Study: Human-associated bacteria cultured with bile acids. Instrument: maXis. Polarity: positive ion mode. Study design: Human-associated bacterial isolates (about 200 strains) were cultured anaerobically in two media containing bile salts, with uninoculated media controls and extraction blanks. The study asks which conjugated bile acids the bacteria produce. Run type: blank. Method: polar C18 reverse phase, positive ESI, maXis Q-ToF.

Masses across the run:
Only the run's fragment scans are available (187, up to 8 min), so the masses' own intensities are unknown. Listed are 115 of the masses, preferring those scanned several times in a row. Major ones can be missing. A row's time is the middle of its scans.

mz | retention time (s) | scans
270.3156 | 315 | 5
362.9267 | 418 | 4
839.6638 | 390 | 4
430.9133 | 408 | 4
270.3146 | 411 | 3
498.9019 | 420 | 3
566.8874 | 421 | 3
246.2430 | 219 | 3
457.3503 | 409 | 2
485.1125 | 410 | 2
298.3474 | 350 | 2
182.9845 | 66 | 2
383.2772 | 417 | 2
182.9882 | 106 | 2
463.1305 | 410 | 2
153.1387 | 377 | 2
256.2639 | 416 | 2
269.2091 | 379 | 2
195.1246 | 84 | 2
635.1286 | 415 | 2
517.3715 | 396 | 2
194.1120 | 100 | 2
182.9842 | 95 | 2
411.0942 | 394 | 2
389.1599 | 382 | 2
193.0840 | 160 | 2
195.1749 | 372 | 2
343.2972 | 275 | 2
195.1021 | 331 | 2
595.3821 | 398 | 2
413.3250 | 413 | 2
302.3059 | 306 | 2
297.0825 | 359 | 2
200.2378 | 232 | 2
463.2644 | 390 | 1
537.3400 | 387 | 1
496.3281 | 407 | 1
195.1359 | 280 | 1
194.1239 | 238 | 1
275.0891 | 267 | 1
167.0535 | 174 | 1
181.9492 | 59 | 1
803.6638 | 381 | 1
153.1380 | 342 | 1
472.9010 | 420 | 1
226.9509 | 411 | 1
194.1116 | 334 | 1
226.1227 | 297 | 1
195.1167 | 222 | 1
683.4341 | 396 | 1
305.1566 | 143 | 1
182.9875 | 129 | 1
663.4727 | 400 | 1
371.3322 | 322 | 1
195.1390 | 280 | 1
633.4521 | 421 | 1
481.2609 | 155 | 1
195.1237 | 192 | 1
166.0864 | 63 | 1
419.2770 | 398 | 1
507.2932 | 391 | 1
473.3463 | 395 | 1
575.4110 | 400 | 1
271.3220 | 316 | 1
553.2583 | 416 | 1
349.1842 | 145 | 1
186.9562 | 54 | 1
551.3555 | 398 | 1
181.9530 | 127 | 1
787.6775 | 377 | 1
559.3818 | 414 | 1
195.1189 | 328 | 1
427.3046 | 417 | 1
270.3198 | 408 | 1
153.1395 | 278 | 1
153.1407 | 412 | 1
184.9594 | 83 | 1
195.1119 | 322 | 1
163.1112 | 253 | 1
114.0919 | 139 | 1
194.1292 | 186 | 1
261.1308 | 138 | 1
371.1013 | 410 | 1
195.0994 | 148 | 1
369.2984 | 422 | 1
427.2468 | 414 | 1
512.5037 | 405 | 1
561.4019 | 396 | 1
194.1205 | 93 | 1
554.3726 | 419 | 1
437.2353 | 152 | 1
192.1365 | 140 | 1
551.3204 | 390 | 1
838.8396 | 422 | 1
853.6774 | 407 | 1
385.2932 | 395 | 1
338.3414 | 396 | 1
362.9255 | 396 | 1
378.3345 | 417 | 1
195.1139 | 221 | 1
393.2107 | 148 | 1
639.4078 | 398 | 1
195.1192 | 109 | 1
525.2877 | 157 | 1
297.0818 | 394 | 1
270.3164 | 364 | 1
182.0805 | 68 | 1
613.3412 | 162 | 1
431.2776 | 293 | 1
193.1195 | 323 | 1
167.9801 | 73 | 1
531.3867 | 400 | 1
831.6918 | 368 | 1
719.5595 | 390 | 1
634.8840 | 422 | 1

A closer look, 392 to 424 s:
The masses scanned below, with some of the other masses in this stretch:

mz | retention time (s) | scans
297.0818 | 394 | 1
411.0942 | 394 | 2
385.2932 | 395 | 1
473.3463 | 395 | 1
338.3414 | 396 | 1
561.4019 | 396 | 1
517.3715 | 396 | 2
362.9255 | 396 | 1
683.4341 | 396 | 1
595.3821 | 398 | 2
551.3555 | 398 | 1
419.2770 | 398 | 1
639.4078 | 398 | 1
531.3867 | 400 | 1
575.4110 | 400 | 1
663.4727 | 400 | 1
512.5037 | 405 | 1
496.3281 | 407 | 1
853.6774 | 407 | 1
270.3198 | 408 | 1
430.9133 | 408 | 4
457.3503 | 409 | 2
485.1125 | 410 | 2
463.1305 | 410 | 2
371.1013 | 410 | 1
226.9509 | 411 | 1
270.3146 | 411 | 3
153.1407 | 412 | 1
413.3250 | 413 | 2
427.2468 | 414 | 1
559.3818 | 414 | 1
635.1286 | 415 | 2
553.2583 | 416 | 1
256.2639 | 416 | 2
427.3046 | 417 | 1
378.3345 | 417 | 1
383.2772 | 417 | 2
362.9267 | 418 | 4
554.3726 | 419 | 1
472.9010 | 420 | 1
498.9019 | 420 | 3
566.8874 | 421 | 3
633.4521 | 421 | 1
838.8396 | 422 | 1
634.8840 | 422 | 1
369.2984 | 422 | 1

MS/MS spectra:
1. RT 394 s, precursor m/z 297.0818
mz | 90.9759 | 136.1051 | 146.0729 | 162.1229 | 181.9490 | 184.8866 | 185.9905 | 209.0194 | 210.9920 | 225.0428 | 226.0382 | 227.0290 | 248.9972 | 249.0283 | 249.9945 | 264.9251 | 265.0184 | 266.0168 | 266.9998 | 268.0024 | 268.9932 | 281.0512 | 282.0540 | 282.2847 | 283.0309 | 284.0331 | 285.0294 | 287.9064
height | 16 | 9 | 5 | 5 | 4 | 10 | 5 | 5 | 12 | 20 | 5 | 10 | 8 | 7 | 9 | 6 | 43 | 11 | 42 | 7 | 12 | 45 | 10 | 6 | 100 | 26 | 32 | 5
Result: Likely siloxane background ion. This scan alone may not settle the call.

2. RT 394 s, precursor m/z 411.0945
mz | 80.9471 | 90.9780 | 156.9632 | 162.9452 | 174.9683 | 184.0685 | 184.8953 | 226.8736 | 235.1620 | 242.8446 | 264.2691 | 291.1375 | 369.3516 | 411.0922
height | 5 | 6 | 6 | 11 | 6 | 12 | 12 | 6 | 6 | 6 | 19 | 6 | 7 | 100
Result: Tentative composition C20H15F3N2NaO3+. This ion alone may not settle the call.

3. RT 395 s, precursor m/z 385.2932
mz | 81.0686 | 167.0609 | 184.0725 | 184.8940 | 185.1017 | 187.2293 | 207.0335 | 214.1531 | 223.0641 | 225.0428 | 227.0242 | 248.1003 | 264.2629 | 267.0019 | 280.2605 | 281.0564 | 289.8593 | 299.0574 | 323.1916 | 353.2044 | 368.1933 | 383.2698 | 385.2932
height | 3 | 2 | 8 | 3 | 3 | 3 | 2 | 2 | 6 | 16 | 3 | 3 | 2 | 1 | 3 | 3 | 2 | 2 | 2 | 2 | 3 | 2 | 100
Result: Likely siloxane background ion. This scan alone may not settle the call.

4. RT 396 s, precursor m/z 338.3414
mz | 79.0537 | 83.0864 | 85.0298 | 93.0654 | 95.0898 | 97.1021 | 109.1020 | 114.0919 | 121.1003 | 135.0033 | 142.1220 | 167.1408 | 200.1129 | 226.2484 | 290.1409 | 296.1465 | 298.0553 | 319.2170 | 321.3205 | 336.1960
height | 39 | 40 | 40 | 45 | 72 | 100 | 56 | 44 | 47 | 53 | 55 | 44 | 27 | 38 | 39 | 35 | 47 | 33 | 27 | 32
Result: Likely formula C22H43NO ([M+H]+, ion C22H44NO+). Much of the strong signal is not assigned to this ion.

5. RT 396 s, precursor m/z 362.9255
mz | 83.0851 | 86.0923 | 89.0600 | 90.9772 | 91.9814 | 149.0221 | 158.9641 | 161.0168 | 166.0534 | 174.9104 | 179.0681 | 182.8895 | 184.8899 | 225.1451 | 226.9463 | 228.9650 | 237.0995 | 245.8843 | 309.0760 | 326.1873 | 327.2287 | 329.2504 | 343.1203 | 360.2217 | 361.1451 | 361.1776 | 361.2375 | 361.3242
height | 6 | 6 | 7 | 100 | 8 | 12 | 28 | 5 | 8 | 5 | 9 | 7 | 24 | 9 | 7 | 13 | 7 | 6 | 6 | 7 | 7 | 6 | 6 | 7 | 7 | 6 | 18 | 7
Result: By mass alone: 89.0600 C4H9O2+, 83.0851 C6H11+.

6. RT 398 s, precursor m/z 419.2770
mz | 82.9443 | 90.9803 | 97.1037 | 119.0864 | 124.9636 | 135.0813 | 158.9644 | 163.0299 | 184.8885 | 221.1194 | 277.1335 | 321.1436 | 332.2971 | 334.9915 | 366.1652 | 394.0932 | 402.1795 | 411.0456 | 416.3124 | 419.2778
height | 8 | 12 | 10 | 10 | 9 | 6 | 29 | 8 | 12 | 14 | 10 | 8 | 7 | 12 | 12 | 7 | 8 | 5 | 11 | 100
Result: By mass alone: 135.0813 C9H11O+, 119.0864 C9H11+.

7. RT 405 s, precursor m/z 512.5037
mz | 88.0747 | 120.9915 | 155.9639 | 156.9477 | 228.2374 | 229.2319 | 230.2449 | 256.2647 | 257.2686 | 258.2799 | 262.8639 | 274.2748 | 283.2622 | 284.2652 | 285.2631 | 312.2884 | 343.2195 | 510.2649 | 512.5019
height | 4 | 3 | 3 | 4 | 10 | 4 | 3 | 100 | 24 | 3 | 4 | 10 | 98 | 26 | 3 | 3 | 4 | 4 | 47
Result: Ion formula C32H66NO3+; adduct and structure open. This scan alone may not settle the call.

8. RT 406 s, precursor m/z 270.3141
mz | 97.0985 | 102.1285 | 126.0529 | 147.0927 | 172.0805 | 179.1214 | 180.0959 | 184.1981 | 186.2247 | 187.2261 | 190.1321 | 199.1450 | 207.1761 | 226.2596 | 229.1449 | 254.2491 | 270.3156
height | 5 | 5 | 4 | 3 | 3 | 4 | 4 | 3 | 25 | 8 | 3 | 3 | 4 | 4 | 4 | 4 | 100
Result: Ion formula C18H40N+; adduct and structure open. This scan alone may not settle the call.

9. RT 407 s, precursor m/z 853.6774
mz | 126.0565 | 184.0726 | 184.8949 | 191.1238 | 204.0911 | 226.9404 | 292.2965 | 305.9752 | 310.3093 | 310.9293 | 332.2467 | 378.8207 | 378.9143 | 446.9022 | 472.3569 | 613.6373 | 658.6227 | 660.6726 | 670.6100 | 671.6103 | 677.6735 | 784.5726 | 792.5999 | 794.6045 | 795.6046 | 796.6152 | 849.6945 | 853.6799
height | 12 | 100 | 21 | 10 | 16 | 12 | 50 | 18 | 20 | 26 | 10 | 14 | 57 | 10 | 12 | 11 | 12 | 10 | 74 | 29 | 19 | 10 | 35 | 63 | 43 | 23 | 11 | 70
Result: Ion formula C47H95N2NaO7P+; adduct and structure open. This scan alone may not settle the call.

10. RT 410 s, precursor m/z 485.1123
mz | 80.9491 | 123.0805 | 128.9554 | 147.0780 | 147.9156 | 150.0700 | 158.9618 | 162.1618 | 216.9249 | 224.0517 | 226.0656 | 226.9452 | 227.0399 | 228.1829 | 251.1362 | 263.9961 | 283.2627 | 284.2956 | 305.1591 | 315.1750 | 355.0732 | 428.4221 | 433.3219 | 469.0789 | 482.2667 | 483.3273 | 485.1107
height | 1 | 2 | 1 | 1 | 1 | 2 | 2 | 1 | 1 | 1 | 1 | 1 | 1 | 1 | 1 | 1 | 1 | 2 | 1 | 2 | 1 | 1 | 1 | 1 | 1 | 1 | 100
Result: Tentative composition C23H21F3N2NaO3S+. This ion alone may not settle the call.

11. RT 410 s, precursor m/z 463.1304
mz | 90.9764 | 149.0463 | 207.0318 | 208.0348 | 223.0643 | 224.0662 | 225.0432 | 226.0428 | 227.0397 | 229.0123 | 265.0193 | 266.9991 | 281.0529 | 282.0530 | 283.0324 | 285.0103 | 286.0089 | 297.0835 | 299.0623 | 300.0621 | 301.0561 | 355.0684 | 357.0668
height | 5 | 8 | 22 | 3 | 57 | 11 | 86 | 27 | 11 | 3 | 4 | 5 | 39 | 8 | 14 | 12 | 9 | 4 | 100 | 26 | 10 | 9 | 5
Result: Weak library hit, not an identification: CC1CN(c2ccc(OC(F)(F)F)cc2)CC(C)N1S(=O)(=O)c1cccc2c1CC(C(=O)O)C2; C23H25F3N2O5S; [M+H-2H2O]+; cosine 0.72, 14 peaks.

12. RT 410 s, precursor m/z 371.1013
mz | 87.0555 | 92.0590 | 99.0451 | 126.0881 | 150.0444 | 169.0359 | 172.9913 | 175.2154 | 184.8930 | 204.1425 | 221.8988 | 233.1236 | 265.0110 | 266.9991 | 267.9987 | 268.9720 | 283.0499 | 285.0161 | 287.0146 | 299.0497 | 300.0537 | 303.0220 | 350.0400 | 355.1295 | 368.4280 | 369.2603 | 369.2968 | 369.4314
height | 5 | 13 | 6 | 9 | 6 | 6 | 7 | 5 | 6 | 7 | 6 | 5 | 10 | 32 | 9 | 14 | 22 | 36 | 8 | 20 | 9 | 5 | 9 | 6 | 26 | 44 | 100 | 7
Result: Likely siloxane background ion. This scan alone may not settle the call.

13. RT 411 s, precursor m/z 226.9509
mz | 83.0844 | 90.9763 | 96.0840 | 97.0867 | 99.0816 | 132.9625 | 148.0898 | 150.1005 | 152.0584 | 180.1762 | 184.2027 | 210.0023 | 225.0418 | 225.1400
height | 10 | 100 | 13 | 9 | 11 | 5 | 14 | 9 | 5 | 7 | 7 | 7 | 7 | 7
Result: Likely salt cluster ion. This scan alone may not settle the call.

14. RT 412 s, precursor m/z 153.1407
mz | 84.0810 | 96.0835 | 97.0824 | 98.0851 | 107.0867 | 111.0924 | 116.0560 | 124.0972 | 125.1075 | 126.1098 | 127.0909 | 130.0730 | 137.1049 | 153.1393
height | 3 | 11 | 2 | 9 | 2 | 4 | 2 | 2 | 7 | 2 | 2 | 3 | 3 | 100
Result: By mass alone: 125.1075 C7H13N2+, 111.0924 C6H11N2+, 84.0810 C5H10N+.

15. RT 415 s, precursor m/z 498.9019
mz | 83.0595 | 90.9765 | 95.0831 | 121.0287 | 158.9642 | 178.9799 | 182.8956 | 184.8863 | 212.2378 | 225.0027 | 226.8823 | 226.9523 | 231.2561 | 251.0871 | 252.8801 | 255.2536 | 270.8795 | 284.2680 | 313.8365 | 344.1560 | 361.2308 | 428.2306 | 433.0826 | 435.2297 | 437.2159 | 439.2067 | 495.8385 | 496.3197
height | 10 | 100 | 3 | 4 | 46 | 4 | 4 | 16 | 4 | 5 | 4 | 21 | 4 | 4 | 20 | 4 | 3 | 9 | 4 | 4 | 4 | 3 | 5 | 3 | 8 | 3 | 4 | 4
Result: Likely salt cluster ion.

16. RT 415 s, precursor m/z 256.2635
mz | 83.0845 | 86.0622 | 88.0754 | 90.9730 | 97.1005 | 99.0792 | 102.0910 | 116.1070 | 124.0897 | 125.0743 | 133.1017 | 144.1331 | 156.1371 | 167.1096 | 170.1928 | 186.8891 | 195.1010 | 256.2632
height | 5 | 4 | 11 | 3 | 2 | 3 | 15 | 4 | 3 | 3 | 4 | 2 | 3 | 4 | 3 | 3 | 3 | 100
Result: Likely formula C16H33NO ([M+H]+, ion C16H34NO+).

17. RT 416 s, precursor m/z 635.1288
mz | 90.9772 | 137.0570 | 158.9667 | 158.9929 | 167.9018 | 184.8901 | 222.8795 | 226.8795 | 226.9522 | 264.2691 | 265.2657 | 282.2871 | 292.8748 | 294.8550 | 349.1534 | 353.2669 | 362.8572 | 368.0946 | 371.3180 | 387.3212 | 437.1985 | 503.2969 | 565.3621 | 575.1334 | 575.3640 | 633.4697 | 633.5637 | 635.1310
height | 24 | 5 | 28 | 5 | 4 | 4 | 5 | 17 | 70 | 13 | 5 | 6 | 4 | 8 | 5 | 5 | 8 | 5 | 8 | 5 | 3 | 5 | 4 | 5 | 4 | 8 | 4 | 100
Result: Likely inorganic or metal-containing ion. This scan alone may not settle the call.

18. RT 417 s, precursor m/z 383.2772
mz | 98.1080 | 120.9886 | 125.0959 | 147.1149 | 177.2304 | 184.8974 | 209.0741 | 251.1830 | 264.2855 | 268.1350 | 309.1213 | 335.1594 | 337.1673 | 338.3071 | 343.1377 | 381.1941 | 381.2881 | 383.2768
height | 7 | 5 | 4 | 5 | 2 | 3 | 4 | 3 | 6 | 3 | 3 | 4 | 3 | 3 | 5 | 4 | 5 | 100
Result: Tentative composition C22H39O5+. This scan alone may not settle the call.

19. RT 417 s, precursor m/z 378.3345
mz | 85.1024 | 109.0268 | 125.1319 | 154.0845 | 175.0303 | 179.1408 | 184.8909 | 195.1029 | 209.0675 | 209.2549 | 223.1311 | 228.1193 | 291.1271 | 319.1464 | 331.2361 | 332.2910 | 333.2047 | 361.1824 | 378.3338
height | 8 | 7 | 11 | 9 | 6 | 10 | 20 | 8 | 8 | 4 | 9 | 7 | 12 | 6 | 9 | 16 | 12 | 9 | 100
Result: Mass differences fit C2H6O to 332.2910. By mass alone: 125.1319 C9H17+.

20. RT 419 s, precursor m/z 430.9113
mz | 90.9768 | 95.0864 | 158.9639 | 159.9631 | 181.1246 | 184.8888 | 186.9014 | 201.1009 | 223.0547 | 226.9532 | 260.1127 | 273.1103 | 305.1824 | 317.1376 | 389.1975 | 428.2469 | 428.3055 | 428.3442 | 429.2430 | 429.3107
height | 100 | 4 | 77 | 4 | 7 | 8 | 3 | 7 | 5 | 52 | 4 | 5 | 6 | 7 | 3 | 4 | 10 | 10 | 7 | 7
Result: Likely salt cluster ion.

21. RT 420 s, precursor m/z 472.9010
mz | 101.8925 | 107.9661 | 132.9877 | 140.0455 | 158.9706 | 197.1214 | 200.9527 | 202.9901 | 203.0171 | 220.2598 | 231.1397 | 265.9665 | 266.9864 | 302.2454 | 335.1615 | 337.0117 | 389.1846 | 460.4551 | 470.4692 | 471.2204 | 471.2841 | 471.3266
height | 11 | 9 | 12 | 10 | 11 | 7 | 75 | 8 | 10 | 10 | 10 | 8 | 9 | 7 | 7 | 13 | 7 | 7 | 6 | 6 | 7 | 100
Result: Likely inorganic or metal-containing ion. This scan alone may not settle the call.

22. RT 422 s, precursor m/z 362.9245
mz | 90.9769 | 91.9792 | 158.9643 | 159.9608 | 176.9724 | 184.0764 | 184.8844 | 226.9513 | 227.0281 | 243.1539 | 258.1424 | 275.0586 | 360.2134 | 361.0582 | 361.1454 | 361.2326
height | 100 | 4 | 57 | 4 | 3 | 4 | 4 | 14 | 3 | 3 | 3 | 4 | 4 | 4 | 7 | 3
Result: Likely salt cluster ion.

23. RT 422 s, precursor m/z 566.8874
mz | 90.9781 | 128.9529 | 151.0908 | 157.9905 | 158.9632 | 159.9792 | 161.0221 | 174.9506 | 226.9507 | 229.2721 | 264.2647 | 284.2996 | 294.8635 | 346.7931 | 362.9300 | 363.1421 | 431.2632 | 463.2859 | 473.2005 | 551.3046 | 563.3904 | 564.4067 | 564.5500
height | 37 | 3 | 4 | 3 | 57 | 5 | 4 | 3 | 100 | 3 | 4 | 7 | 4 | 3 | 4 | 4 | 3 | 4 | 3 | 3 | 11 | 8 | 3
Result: Likely salt cluster ion.

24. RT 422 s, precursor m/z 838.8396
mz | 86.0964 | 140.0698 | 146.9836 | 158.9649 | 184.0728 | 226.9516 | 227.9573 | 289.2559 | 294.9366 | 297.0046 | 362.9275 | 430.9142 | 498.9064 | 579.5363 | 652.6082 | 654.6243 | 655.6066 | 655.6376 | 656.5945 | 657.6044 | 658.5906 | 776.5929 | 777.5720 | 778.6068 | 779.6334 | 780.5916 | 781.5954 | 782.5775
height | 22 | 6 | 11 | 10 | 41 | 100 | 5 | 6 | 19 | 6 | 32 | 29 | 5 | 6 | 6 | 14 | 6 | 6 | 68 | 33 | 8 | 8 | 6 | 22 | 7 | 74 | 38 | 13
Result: Likely salt cluster ion. This scan alone may not settle the call.

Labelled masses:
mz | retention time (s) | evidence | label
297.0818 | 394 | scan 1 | probably a siloxane background ion
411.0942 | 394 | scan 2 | tentatively C20H15F3N2NaO3+
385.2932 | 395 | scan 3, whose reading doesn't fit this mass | unassigned
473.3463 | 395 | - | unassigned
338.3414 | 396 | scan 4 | probably C22H43NO [M+H]+ (the spectrum may be mixed)
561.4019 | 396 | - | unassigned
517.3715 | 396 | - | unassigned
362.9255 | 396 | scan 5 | unassigned
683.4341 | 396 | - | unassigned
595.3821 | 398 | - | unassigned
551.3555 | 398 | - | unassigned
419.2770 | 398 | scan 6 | unassigned
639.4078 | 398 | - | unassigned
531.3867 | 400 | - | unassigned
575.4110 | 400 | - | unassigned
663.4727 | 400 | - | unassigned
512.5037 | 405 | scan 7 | probably C32H66NO3+
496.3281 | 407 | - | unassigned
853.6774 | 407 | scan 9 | probably C47H95N2NaO7P+
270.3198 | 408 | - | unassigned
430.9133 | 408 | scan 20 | probably a salt cluster ion
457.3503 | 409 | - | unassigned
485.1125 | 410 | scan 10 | tentatively C23H21F3N2NaO3S+
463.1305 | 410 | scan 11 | unassigned
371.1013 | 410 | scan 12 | probably a siloxane background ion
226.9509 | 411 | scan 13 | probably a salt cluster ion
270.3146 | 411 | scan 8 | probably C18H40N+
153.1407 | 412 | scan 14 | unassigned
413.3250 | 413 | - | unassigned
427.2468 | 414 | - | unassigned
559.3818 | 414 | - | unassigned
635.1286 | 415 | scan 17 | probably an inorganic or metal-containing ion
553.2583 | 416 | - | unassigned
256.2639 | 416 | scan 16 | probably C16H33NO [M+H]+
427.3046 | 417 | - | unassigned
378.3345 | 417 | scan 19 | unassigned
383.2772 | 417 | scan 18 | tentatively C22H39O5+
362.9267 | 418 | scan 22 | probably a salt cluster ion
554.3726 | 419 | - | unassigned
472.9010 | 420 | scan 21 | probably an inorganic or metal-containing ion
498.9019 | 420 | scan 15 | probably a salt cluster ion
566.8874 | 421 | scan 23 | probably a salt cluster ion
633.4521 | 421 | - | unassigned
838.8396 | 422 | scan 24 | probably a salt cluster ion
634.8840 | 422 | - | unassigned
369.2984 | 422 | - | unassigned